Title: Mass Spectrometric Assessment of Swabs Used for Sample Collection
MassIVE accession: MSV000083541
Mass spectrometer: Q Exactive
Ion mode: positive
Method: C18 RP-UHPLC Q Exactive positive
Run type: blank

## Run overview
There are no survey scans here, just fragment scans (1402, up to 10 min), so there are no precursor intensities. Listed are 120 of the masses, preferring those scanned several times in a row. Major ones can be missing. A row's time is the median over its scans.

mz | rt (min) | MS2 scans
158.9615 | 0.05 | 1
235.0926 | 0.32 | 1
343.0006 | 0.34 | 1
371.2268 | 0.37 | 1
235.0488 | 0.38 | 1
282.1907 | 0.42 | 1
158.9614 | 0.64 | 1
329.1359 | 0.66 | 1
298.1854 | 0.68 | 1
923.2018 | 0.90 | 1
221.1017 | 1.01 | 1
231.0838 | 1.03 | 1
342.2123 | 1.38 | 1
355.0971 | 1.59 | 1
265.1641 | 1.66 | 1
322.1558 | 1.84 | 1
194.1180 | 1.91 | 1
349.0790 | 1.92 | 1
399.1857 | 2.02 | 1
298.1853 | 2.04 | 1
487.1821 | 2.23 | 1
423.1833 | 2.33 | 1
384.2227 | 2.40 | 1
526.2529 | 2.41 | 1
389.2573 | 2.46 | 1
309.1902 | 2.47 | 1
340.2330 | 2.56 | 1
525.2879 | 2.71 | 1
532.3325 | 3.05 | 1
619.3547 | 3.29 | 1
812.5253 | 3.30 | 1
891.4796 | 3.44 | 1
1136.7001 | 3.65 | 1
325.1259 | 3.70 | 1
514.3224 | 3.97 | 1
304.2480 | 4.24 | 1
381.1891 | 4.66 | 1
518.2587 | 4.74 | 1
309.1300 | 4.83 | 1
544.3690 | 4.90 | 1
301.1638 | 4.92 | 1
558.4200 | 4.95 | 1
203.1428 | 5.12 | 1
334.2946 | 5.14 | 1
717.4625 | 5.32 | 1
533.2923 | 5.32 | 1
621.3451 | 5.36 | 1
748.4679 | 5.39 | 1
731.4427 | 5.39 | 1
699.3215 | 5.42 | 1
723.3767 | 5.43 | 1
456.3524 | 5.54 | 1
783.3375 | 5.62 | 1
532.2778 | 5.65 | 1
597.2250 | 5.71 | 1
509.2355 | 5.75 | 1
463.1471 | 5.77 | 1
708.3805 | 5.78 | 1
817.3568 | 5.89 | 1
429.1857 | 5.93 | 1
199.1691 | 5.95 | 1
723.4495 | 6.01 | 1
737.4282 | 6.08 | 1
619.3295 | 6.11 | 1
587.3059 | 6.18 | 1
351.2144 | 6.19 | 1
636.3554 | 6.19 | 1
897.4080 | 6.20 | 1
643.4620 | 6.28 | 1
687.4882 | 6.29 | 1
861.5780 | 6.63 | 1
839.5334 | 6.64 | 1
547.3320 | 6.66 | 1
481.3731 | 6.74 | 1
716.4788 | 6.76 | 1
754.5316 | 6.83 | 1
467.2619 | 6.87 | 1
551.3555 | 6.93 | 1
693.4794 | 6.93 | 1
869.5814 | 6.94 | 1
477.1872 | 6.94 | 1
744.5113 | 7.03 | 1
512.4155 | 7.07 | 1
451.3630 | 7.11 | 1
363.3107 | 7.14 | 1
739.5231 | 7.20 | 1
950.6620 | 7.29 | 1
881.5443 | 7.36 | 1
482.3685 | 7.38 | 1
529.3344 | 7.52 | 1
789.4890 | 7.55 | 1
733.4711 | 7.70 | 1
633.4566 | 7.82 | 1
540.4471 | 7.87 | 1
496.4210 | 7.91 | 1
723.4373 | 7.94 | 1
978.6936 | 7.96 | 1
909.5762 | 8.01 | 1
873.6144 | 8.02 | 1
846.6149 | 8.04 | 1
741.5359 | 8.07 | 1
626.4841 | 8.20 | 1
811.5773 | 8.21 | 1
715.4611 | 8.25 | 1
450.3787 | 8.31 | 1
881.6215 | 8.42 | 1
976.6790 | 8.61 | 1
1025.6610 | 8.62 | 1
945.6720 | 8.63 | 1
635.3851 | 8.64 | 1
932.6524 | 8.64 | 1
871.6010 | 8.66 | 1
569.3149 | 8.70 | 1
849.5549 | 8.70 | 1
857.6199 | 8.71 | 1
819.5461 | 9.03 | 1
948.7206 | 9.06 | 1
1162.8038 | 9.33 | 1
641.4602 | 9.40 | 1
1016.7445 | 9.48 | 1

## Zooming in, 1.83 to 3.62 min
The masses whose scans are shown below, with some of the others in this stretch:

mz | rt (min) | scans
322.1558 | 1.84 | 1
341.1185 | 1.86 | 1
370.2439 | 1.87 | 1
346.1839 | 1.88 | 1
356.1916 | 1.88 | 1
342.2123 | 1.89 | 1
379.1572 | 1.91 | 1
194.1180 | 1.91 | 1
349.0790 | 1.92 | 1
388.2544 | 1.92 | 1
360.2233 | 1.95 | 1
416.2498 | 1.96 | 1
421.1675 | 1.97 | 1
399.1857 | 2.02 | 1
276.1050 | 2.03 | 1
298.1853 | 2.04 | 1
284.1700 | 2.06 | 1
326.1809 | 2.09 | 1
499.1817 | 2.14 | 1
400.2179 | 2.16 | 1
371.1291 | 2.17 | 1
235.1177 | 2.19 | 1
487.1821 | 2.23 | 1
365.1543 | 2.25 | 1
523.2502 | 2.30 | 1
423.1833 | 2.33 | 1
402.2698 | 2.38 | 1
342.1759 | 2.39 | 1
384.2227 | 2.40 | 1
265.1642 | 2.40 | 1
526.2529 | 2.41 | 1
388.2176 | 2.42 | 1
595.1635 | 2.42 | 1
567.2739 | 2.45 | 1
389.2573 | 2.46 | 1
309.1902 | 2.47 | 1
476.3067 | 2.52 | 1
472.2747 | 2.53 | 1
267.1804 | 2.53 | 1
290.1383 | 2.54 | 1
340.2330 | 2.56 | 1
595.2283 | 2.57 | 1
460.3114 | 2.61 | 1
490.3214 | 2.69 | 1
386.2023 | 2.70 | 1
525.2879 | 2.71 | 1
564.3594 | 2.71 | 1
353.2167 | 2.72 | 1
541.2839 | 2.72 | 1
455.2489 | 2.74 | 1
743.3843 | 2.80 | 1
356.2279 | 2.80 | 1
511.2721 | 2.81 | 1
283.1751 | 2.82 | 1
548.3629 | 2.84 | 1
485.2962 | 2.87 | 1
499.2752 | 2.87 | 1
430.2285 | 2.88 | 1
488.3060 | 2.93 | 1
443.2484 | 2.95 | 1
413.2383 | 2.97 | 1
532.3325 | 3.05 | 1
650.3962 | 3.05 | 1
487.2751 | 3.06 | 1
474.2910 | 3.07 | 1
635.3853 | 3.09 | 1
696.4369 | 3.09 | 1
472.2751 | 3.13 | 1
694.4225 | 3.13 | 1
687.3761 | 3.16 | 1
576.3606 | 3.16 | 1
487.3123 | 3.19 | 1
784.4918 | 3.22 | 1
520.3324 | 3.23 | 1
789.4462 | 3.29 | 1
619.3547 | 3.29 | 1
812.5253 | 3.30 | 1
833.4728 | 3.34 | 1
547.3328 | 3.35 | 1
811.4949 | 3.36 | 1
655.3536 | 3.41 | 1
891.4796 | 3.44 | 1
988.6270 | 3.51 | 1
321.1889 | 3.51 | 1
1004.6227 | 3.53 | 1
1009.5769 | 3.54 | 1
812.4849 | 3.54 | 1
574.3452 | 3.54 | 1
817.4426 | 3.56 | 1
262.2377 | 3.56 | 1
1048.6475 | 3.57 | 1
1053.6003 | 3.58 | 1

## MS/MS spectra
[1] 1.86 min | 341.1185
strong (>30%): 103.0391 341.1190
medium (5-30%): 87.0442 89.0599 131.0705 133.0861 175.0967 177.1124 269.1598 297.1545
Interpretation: By mass alone: 131.0705 C6H11O3+, 103.0391 C4H7O3+, 89.0599 C4H9O2+, 87.0442 C4H7O2+. Possible markers: 89.0599 (polyethylene glycol unit).

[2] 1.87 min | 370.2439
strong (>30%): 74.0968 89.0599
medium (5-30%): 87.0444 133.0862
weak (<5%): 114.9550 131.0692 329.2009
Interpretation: Ion formula probably C16H36NO8+. Another ion of the same compound would help confirm this.
Annotated peaks:
m/z 74.0968 C4H12N+
m/z 87.0444 C4H7O2+
m/z 89.0599 C4H9O2+

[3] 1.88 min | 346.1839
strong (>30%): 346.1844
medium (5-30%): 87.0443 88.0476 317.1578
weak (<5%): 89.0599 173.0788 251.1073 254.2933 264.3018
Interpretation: Candidate ion formulas, none certain: C20H28NO2S+, score 0.10. By mass alone: 89.0599 C4H9O2+, 87.0443 C4H7O2+. Possible markers: 89.0599 (polyethylene glycol unit).

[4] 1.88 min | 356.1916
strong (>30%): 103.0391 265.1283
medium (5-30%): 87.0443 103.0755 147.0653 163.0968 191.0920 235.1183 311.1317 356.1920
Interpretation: Tentatively CCOC(=O)COCCOCCOCCOCCOCC(=O)O (C14H26O9, [M+NH4]+). Class: Carboxylic acids and derivatives.
Chance of each structure for C14H26O9 [M+NH4]+:
CCOC(=O)COCCOCCOCCOCCOCC(=O)O 0.70
something else 0.30
Annotated peaks:
m/z 87.0443 C4H7O2+
m/z 103.0391 C4H7O3+
m/z 103.0755 C5H11O2+
m/z 147.0653 C6H11O4+
m/z 163.0968 C7H15O4+ (C7H15NO5 lost)
m/z 191.0920 C8H15O5+ (C6H15NO4 lost)
m/z 235.1183 C10H19O6+ (C4H11NO3 lost)
m/z 265.1283 C11H21O7+ (C3H9NO2 lost)
m/z 356.1920 C14H30NO9+ precursor

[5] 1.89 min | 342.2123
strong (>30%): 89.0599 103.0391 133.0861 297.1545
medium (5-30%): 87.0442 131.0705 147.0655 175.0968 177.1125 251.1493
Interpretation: [M+NH4]+ of C14H28O8; a weak lead is CCOC(=O)COCCOCCOCCOCCOCCO or something close to it.
Chance of each structure for C14H28O8 [M+NH4]+:
CCOC(=O)COCCOCCOCCOCCOCCO 0.42
something else 0.58
Annotated peaks:
m/z 87.0442 C4H7O2+
m/z 89.0599 C4H9O2+
m/z 103.0391 C4H7O3+
m/z 131.0705 C6H11O3+
m/z 147.0655 C6H11O4+
m/z 175.0968 C8H15O4+
m/z 251.1493 C11H23O6+ (C3H9NO2 lost)
m/z 297.1545 C12H25O8+ (C2H7N lost)

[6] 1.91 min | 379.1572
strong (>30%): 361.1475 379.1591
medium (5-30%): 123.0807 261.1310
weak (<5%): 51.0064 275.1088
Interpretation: Ion formula probably C14H28NaO10+.
Annotated peaks:
m/z 123.0807 C8H11O+
m/z 261.1310 C10H22NaO6+ (C4H6O4 lost)
m/z 361.1475 C14H26NaO9+ (H2O lost)
m/z 379.1591 C14H28NaO10+ precursor

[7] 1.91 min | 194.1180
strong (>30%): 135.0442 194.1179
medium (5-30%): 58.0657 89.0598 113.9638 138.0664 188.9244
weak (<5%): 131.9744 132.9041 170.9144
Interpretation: Tentatively (4-carboxyphenyl)methyl-trimethylazanium, C[N+](C)(C)Cc1ccc(C(=O)O)cc1 (C11H16NO2, [M]+). A better scan would help confirm this.
Chance of each structure for C11H16NO2 [M]+:
(4-carboxyphenyl)methyl-trimethylazanium, C[N+](C)(C)Cc1ccc(C(=O)O)cc1 0.61
(3-carboxyphenyl)methyl-trimethylazanium, C[N+](C)(C)Cc1cccc(C(=O)O)c1 0.03
something else 0.36
Annotated peaks:
m/z 58.0657 C3H8N+ (C8H8O2 lost)
m/z 135.0442 C8H7O2+ (C3H9N lost)
m/z 194.1179 C11H16NO2+ precursor

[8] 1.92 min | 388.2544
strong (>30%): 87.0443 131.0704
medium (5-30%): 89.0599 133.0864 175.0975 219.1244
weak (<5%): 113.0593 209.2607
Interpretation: Tentatively Octaethylene glycol, OCCOCCOCCOCCOCCOCCOCCOCCO (C16H34O9, [M+NH4]+). Class: Organooxygen compounds.
Chance of each structure for C16H34O9 [M+NH4]+:
Octaethylene glycol, OCCOCCOCCOCCOCCOCCOCCOCCO 0.65
something else 0.35
Annotated peaks:
m/z 87.0443 C4H7O2+
m/z 89.0599 C4H9O2+
m/z 113.0593 C6H9O2+
m/z 131.0704 C6H11O3+
m/z 175.0975 C8H15O4+

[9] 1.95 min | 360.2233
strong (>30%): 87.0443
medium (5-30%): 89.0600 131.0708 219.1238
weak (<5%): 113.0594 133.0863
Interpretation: Ion formula probably C14H34NO9+. Another ion of the same compound would help confirm this.
Annotated peaks:
m/z 87.0443 C4H7O2+
m/z 89.0600 C4H9O2+
m/z 113.0594 C6H9O2+
m/z 131.0708 C6H11O3+

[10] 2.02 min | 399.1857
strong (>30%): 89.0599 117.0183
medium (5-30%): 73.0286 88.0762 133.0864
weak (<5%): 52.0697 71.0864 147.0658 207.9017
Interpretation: Ion C16H31O11+, likely [M+H]+ of C16H30O11; structure open. Class: Carboxylic acids and derivatives.
Chance of each structure for C16H30O11 [M+H]+:
O=C(O)C(=O)OCCOCCOCCOCCOCCOCCOCCO (in silico) 0.13
O=C(OCCOCCOCCO)C(=O)OCCOCCOCCOCCO (in silico) 0.05
something else 0.82
Annotated peaks:
m/z 71.0864 C5H11+
m/z 73.0286 C3H5O2+
m/z 89.0599 C4H9O2+
m/z 117.0183 C4H5O4+
m/z 147.0658 C6H11O4+

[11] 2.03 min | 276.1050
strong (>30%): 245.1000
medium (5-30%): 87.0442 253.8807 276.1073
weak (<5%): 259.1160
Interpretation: Candidate ion formulas, none certain: C15H18NO2S+, score 0.53; C9H19NNaO7+, score 0.40. If right, neutral C15H17NO2S, [M+H]+. By mass alone: 87.0442 C4H7O2+.

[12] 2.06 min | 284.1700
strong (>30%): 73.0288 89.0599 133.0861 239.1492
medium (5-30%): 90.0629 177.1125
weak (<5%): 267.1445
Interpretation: Ion C11H26NO7+, likely [M+NH4]+ of C11H22O7; structure open. Class: Carboxylic acids and derivatives.
Chance of each structure for C11H22O7 [M+NH4]+:
O=COCCOCCOCCOCCOCCO (in silico) 0.21
something else 0.79
Annotated peaks:
m/z 73.0288 C3H5O2+
m/z 89.0599 C4H9O2+ (C7H17NO5 lost)
m/z 239.1492 C10H23O6+ (CH3NO lost)
m/z 267.1445 C11H23O7+ (NH3 lost)

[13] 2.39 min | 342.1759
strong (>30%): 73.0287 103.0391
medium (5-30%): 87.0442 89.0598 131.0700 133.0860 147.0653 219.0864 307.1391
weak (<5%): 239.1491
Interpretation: Ion C13H28NO9+, likely [M+NH4]+ of C13H24O9; structure open.
Chance of each structure for C13H24O9 [M+NH4]+:
O=COCCOCCOCCOCCOCCOCC(=O)O (in silico) 0.09
O=COC(=O)COCCOCCOCCOCCOCCO (in silico) 0.06
something else 0.85
Annotated peaks:
m/z 73.0287 C3H5O2+
m/z 87.0442 C4H7O2+
m/z 89.0598 C4H9O2+
m/z 103.0391 C4H7O3+
m/z 131.0700 C6H11O3+
m/z 147.0653 C6H11O4+ (C7H17NO5 lost)
m/z 239.1491 C10H23O6+ (C3H5NO3 lost)
m/z 307.1391 C13H23O8+ (H2O + NH3 lost)

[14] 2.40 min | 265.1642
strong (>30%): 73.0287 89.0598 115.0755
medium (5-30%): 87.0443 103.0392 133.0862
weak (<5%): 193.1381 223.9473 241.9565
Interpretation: Composition C12H25O6+; not identified further.
Annotated peaks:
m/z 73.0287 C3H5O2+ (C9H20O4 lost)
m/z 87.0443 C4H7O2+ (C8H18O4 lost)
m/z 89.0598 C4H9O2+ (C8H16O4 lost)
m/z 103.0392 C4H7O3+ (C8H18O3 lost)
m/z 115.0755 C6H11O2+ (C6H14O4 lost)

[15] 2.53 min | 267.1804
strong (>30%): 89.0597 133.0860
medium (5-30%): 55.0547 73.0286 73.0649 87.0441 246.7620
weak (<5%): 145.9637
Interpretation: Ion C12H27O6+, likely [M+H]+ of C12H26O6; structure open. Class: Organooxygen compounds.
Annotated peaks:
m/z 55.0547 C4H7+
m/z 73.0286 C3H5O2+
m/z 73.0649 C4H9O+ (C8H18O5 lost)
m/z 87.0441 C4H7O2+
m/z 89.0597 C4H9O2+ (C8H18O4 lost)

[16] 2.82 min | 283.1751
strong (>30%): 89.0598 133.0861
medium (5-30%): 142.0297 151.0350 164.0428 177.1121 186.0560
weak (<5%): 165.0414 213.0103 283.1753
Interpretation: Composition C12H27O7+; not identified further. May be an in-source fragment.
Annotated peaks:
m/z 89.0598 C4H9O2+ (C8H18O5 lost)
m/z 283.1753 C12H27O7+ precursor

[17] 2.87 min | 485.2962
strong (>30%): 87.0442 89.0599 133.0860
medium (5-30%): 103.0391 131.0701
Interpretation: Composition C22H45O11+; not identified further.
Annotated peaks:
m/z 87.0442 C4H7O2+
m/z 89.0599 C4H9O2+
m/z 103.0391 C4H7O3+
m/z 131.0701 C6H11O3+

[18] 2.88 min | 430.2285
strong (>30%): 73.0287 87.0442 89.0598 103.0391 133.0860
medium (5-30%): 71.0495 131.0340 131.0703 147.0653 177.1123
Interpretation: Ion C17H36NO11+, likely [M+NH4]+ of C17H32O11; structure open.
Annotated peaks:
m/z 71.0495 C4H7O+
m/z 73.0287 C3H5O2+
m/z 87.0442 C4H7O2+
m/z 89.0598 C4H9O2+
m/z 103.0391 C4H7O3+
m/z 131.0340 C5H7O4+
m/z 131.0703 C6H11O3+
m/z 147.0653 C6H11O4+

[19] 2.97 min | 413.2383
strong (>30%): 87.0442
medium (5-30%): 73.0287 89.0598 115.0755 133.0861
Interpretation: Ion C18H37O10+, likely [M+H]+ of C18H36O10; structure open.
Chance of each structure for C18H36O10 [M+H]+:
CC(=O)OCCOCCOCCOCCOCCOCCOCCOCCO (in silico) 0.15
OCCOCCOCCOC=COCCOCCOCCOCCOCCO 0.08
COC(=O)CCOCCOCCOCCOCCOCCOCCOCCO 0.07
something else 0.70
Annotated peaks:
m/z 73.0287 C3H5O2+
m/z 87.0442 C4H7O2+
m/z 89.0598 C4H9O2+
m/z 115.0755 C6H11O2+

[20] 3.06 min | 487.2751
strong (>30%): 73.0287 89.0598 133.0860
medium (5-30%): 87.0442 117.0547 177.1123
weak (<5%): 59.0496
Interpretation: Ion formula probably C21H43O12+.
Chance of each structure for C21H42O12 [M+H]+:
O=COCCOCCOCCOCCOCCOCCOCCOCCOCCOCCO (in silico) 0.14
something else 0.86
Annotated peaks:
m/z 73.0287 C3H5O2+
m/z 87.0442 C4H7O2+
m/z 89.0598 C4H9O2+
m/z 117.0547 C5H9O3+

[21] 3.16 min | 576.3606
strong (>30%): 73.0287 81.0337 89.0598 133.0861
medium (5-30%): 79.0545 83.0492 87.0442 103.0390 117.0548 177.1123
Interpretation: Ion C25H54NO13+, likely [M+NH4]+ of C25H50O13; structure open.
Chance of each structure for C25H50O13 [M+NH4]+:
CCOC(=O)CCOCCOCCOCCOCCOCCOCCOCCOCCOCCOCCO 0.34
CCOCCOCCOCCOCCOCCOCCOCCOCCOCCOCCOCC(=O)OC 0.06
something else 0.60
Annotated peaks:
m/z 73.0287 C3H5O2+
m/z 79.0545 C6H7+
m/z 81.0337 C5H5O+
m/z 83.0492 C5H7O+
m/z 87.0442 C4H7O2+
m/z 89.0598 C4H9O2+
m/z 103.0390 C4H7O3+
m/z 117.0548 C5H9O3+

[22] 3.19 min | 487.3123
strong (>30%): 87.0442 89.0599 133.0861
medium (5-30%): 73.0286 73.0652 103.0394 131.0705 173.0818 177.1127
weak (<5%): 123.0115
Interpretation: Ion C22H47O11+, likely [M+H]+ of C22H46O11; structure open. Class: Organooxygen compounds.
Annotated peaks:
m/z 73.0286 C3H5O2+
m/z 73.0652 C4H9O+
m/z 87.0442 C4H7O2+
m/z 89.0599 C4H9O2+
m/z 103.0394 C4H7O3+
m/z 131.0705 C6H11O3+
m/z 173.0818 C8H13O4+

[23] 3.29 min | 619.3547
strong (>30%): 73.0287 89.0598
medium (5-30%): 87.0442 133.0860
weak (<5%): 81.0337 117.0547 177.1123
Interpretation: Composition C27H55O15+; not identified further. Class: Carboxylic acids and derivatives.
Annotated peaks:
m/z 73.0287 C3H5O2+
m/z 87.0442 C4H7O2+
m/z 89.0598 C4H9O2+

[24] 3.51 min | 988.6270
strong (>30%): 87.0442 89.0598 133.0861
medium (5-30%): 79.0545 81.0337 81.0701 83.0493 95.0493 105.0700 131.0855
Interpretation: By mass alone: 131.0855 C10H11+, 105.0700 C8H9+, 95.0493 C6H7O+, 89.0598 C4H9O2+, 87.0442 C4H7O2+, 83.0493 C5H7O+, 81.0701 C6H9+, 81.0337 C5H5O+, 79.0545 C6H7+. Possible markers: 89.0598 (polyethylene glycol unit).

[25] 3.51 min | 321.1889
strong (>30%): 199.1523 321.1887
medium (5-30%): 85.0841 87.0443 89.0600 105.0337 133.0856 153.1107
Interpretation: By mass alone: 89.0600 C4H9O2+, 87.0443 C4H7O2+.

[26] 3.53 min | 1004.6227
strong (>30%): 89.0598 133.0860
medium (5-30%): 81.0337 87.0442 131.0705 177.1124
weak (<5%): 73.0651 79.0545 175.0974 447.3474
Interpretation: [M+NH4]+ of C44H90O23, probably OCCOCCOCCOCCOCCOCCOCCOCCOCCOCCOCCOCCOCCOCCOCCOCCOCCOCCOCCOCCOCCOCCO. Class: Organooxygen compounds.
Chance of each structure for C44H90O23 [M+NH4]+:
OCCOCCOCCOCCOCCOCCOCCOCCOCCOCCOCCOCCOCCOCCOCCOCCOCCOCCOCCOCCOCCOCCO 0.73
something else 0.27
Annotated peaks:
m/z 79.0545 C6H7+
m/z 81.0337 C5H5O+
m/z 87.0442 C4H7O2+
m/z 89.0598 C4H9O2+ from *CCOCCO
m/z 131.0705 C6H11O3+
m/z 447.3474 C28H47O4+

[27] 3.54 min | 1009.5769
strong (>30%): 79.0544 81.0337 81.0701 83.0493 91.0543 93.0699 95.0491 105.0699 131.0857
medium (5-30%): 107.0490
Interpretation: Appears at about the same time as scan 26, and together they fit one molecule, C44H90O23, as [M+NH4]+ there and [M+Na]+ here. [M+Na]+ of C44H90O23, probably OCCOCCOCCOCCOCCOCCOCCOCCOCCOCCOCCOCCOCCOCCOCCOCCOCCOCCOCCOCCOCCOCCO. Class: Organooxygen compounds. Another ion of the same compound would help confirm this.
Annotated peaks:
m/z 79.0544 C6H7+
m/z 81.0337 C5H5O+
m/z 81.0701 C6H9+
m/z 83.0493 C5H7O+
m/z 91.0543 C7H7+
m/z 93.0699 C7H9+
m/z 95.0491 C6H7O+
m/z 105.0699 C8H9+
m/z 107.0490 C7H7O+
m/z 131.0857 C10H11+

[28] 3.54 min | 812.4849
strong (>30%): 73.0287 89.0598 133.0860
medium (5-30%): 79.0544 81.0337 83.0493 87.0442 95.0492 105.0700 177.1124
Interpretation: Ion C35H74NO19+, likely [M+NH4]+ of C35H70O19; structure open.
Chance of each structure for C35H70O19 [M+NH4]+:
O=COCCOCCOCCOCCOCCOCCOCCOCCOCCOCCOCCOCCOCCOCCOCCOCCOCCO (in silico) 0.13
COC(=O)COCCOCCOCCOCCOCCOCCOCCOCCOCCOCCOCCOCCOCCOCCOCCOCCO 0.09
O=C(O)CCOCCOCCOCCOCCOCCOCCOCCOCCOCCOCCOCCOCCOCCOCCOCCOCCO 0.07
something else 0.71
Annotated peaks:
m/z 73.0287 C3H5O2+
m/z 79.0544 C6H7+
m/z 81.0337 C5H5O+
m/z 83.0493 C5H7O+
m/z 87.0442 C4H7O2+
m/z 89.0598 C4H9O2+
m/z 95.0492 C6H7O+
m/z 105.0700 C8H9+

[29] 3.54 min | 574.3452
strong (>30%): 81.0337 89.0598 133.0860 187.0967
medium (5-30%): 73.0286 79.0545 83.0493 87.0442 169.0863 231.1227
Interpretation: By mass alone: 89.0598 C4H9O2+, 87.0442 C4H7O2+, 83.0493 C5H7O+, 81.0337 C5H5O+, 79.0545 C6H7+, 73.0286 C3H5O2+. Possible markers: 89.0598 (polyethylene glycol unit).

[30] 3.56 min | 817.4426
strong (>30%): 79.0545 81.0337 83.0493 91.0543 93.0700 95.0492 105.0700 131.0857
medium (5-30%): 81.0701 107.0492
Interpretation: Appears at about the same time as scan 28, and together they fit one molecule, C35H70O19, as [M+NH4]+ there and [M+Na]+ here. That would make the ion C35H70NaO19+.
Annotated peaks:
m/z 79.0545 C6H7+
m/z 81.0337 C5H5O+
m/z 81.0701 C6H9+
m/z 83.0493 C5H7O+
m/z 91.0543 C7H7+
m/z 93.0700 C7H9+
m/z 95.0492 C6H7O+
m/z 105.0700 C8H9+
m/z 107.0492 C7H7O+
m/z 131.0857 C10H11+

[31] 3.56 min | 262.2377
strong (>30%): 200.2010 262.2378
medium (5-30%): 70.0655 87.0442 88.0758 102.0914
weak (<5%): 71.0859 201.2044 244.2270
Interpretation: [M+H]+ of C14H31NO3, probably 2-[2-(2-hydroxyethoxy)ethyl-octylamino]ethanol, CCCCCCCCN(CCO)CCOCCO. Class: Organonitrogen compounds.
Chance of each structure for C14H31NO3 [M+H]+:
2-[2-(2-hydroxyethoxy)ethyl-octylamino]ethanol, CCCCCCCCN(CCO)CCOCCO 0.70
something else 0.30
Annotated peaks:
m/z 70.0655 C4H8N+
m/z 87.0442 C4H7O2+
m/z 88.0758 C4H10NO+ (C10H22O2 lost)
m/z 102.0914 C5H12NO+ (C9H20O2 lost)
m/z 200.2010 C12H26NO+ from *CCN(CCO)CCCCCCCC
m/z 244.2270 C14H30NO2+ (H2O lost)
m/z 262.2378 C14H32NO3+ precursor

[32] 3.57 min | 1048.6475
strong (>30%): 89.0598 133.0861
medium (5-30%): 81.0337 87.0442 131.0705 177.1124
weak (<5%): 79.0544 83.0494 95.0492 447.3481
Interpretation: By mass alone: 131.0705 C6H11O3+, 89.0598 C4H9O2+, 87.0442 C4H7O2+, 81.0337 C5H5O+. Possible markers: 89.0598 (polyethylene glycol unit).

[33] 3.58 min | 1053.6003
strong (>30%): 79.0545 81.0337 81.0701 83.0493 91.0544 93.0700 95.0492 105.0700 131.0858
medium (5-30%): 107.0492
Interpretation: Tentatively O=C(CCCCCCC(=O)OCCOCCOCCOCCO)OCCOCCOCCOCCO (C24H46O12, [2M+H]+). Another ion of the same compound would help confirm this.
Annotated peaks:
m/z 79.0545 C6H7+
m/z 81.0337 C5H5O+
m/z 81.0701 C6H9+
m/z 83.0493 C5H7O+
m/z 91.0544 C7H7+
m/z 93.0700 C7H9+
m/z 95.0492 C6H7O+
m/z 105.0700 C8H9+
m/z 107.0492 C7H7O+
m/z 131.0858 C10H11+

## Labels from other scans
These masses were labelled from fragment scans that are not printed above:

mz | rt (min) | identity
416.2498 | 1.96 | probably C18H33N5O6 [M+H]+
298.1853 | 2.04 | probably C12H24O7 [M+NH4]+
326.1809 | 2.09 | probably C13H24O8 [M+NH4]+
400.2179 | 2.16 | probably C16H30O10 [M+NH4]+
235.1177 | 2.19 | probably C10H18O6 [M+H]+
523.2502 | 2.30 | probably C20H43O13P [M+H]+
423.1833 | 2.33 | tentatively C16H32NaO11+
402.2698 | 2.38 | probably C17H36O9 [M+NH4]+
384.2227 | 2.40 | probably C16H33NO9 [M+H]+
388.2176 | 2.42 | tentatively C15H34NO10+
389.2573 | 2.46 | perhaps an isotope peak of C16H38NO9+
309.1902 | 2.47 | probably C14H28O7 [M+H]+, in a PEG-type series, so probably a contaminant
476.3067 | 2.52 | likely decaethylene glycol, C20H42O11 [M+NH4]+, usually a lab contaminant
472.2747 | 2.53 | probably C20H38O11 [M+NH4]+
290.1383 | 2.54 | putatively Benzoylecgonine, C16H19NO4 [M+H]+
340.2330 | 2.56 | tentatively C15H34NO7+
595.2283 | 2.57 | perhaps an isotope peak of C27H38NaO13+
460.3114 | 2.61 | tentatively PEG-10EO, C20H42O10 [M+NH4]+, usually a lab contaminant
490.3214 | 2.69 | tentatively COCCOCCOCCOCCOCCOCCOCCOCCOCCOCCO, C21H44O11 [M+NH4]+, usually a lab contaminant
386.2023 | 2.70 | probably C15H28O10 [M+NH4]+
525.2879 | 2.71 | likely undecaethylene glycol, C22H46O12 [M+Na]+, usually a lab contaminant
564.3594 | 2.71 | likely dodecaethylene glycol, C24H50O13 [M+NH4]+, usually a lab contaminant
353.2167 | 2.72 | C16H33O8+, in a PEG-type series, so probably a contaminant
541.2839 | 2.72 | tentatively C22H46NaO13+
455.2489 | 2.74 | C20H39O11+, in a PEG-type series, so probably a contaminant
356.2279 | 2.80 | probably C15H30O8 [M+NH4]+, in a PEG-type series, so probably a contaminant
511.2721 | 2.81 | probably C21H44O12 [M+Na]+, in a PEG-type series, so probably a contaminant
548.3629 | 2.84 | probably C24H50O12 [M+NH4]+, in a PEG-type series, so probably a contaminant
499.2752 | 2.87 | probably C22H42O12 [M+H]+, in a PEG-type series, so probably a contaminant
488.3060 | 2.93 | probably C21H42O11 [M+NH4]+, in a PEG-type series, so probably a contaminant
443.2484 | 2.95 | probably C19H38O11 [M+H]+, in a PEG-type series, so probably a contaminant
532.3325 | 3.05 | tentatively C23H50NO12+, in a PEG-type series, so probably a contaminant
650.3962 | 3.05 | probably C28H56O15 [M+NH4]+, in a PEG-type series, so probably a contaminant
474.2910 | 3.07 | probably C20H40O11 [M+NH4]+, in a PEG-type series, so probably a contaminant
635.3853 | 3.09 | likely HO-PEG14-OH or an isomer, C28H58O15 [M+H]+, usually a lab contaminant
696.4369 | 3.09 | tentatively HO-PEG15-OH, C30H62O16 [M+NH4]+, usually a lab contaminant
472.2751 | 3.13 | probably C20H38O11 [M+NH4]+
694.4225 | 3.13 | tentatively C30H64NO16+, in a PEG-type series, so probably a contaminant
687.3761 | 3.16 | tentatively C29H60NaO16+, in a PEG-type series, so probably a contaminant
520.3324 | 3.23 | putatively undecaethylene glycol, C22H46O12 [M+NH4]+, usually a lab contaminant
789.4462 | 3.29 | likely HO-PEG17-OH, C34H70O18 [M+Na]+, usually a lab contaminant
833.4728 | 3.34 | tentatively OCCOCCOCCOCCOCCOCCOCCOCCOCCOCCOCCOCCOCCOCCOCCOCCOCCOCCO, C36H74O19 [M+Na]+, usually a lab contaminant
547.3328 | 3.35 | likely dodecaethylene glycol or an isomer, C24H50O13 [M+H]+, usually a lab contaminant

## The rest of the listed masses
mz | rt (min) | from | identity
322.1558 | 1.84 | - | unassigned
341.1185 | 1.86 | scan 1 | unassigned
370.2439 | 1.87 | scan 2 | tentatively C16H36NO8+
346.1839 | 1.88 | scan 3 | unassigned
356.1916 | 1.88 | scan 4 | tentatively CCOC(=O)COCCOCCOCCOCCOCC(=O)O, C14H26O9 [M+NH4]+, usually a lab contaminant
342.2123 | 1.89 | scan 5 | tentatively CCOC(=O)COCCOCCOCCOCCOCCO or an isomer, C14H28O8 [M+NH4]+, usually a lab contaminant
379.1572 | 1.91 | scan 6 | tentatively C14H28NaO10+
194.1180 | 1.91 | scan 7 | tentatively (4-carboxyphenyl)methyl-trimethylazanium, C11H16NO2 [M]+, usually a lab contaminant
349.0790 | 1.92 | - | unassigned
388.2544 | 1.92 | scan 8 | tentatively Octaethylene glycol, C16H34O9 [M+NH4]+, usually a lab contaminant
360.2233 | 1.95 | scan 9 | tentatively C14H34NO9+
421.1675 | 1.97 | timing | probably [M+Na]+ of the molecule that gives 399.1857 (C16H30O11)
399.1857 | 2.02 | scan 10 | probably C16H30O11 [M+H]+
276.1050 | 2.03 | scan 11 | unassigned
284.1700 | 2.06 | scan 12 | probably C11H22O7 [M+NH4]+
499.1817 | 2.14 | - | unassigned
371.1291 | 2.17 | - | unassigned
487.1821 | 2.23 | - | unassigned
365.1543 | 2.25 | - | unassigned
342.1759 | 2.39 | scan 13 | probably C13H24O9 [M+NH4]+
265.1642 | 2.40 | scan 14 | C12H25O6+, in a PEG-type series, so probably a contaminant
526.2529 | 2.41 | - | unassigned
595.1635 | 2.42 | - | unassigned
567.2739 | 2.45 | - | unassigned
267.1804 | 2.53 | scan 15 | probably C12H26O6 [M+H]+
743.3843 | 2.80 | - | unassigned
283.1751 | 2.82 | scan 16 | probably C12H27O7+
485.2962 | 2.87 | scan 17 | C22H45O11+
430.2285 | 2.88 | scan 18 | probably C17H32O11 [M+NH4]+
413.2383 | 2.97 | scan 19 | probably C18H36O10 [M+H]+
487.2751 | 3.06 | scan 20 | tentatively C21H43O12+, in a PEG-type series, so probably a contaminant
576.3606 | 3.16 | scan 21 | probably C25H50O13 [M+NH4]+, in a PEG-type series, so probably a contaminant
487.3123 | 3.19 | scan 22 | probably C22H46O11 [M+H]+
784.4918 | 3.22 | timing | probably [M+NH4]+ of the molecule that gives 789.4462 (likely HO-PEG17-OH), usually a lab contaminant
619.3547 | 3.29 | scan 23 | C27H55O15+, in a PEG-type series, so probably a contaminant
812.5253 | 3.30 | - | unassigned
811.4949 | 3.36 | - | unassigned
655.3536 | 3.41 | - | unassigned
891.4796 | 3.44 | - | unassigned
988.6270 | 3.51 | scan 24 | unassigned
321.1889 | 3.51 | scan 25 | unassigned
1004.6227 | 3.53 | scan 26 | likely OCCOCCOCCOCCOCCOCCOCCOCCOCCOCCOCCOCCOCCOCCOCCOCCOCCOCCOCCOCCOCCOCCO, C44H90O23 [M+NH4]+, usually a lab contaminant
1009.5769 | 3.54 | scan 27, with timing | probably [M+Na]+ of the molecule that gives 1004.6227 (C44H90O23), usually a lab contaminant
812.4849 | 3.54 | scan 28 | probably C35H70O19 [M+NH4]+
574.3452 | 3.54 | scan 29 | unassigned
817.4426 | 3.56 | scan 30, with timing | probably [M+Na]+ of the molecule that gives 812.4849 (C35H70O19)
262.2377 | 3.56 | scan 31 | likely 2-[2-(2-hydroxyethoxy)ethyl-octylamino]ethanol, C14H31NO3 [M+H]+, usually a lab contaminant
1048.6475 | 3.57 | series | probably a PEG-type polymer or detergent, in a series 44.026 Da apart in neutral mass
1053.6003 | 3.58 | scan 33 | tentatively O=C(CCCCCCC(=O)OCCOCCOCCOCCO)OCCOCCOCCOCCO, C24H46O12 [2M+H]+, usually a lab contaminant

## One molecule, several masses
- At 2.02 min, 2 masses probably come from one molecule, C16H30O11: 399.1857 [M+H]+ and 421.1675 [M+Na]+.
- At 3.29 min, 2 masses probably come from one molecule, likely HO-PEG17-OH (C34H70O18), usually a lab contaminant: 789.4462 [M+Na]+ and 784.4918 [M+NH4]+.
- At 3.53 min, 2 masses probably come from one molecule, likely OCCOCCOCCOCCOCCOCCOCCOCCOCCOCCOCCOCCOCCOCCOCCOCCOCCOCCOCCOCCOCCOCCO (C44H90O23), usually a lab contaminant: 1004.6227 [M+NH4]+ and 1009.5769 [M+Na]+.
- At 3.54 min, 2 masses probably come from one molecule, C35H70O19: 812.4849 [M+NH4]+ and 817.4426 [M+Na]+.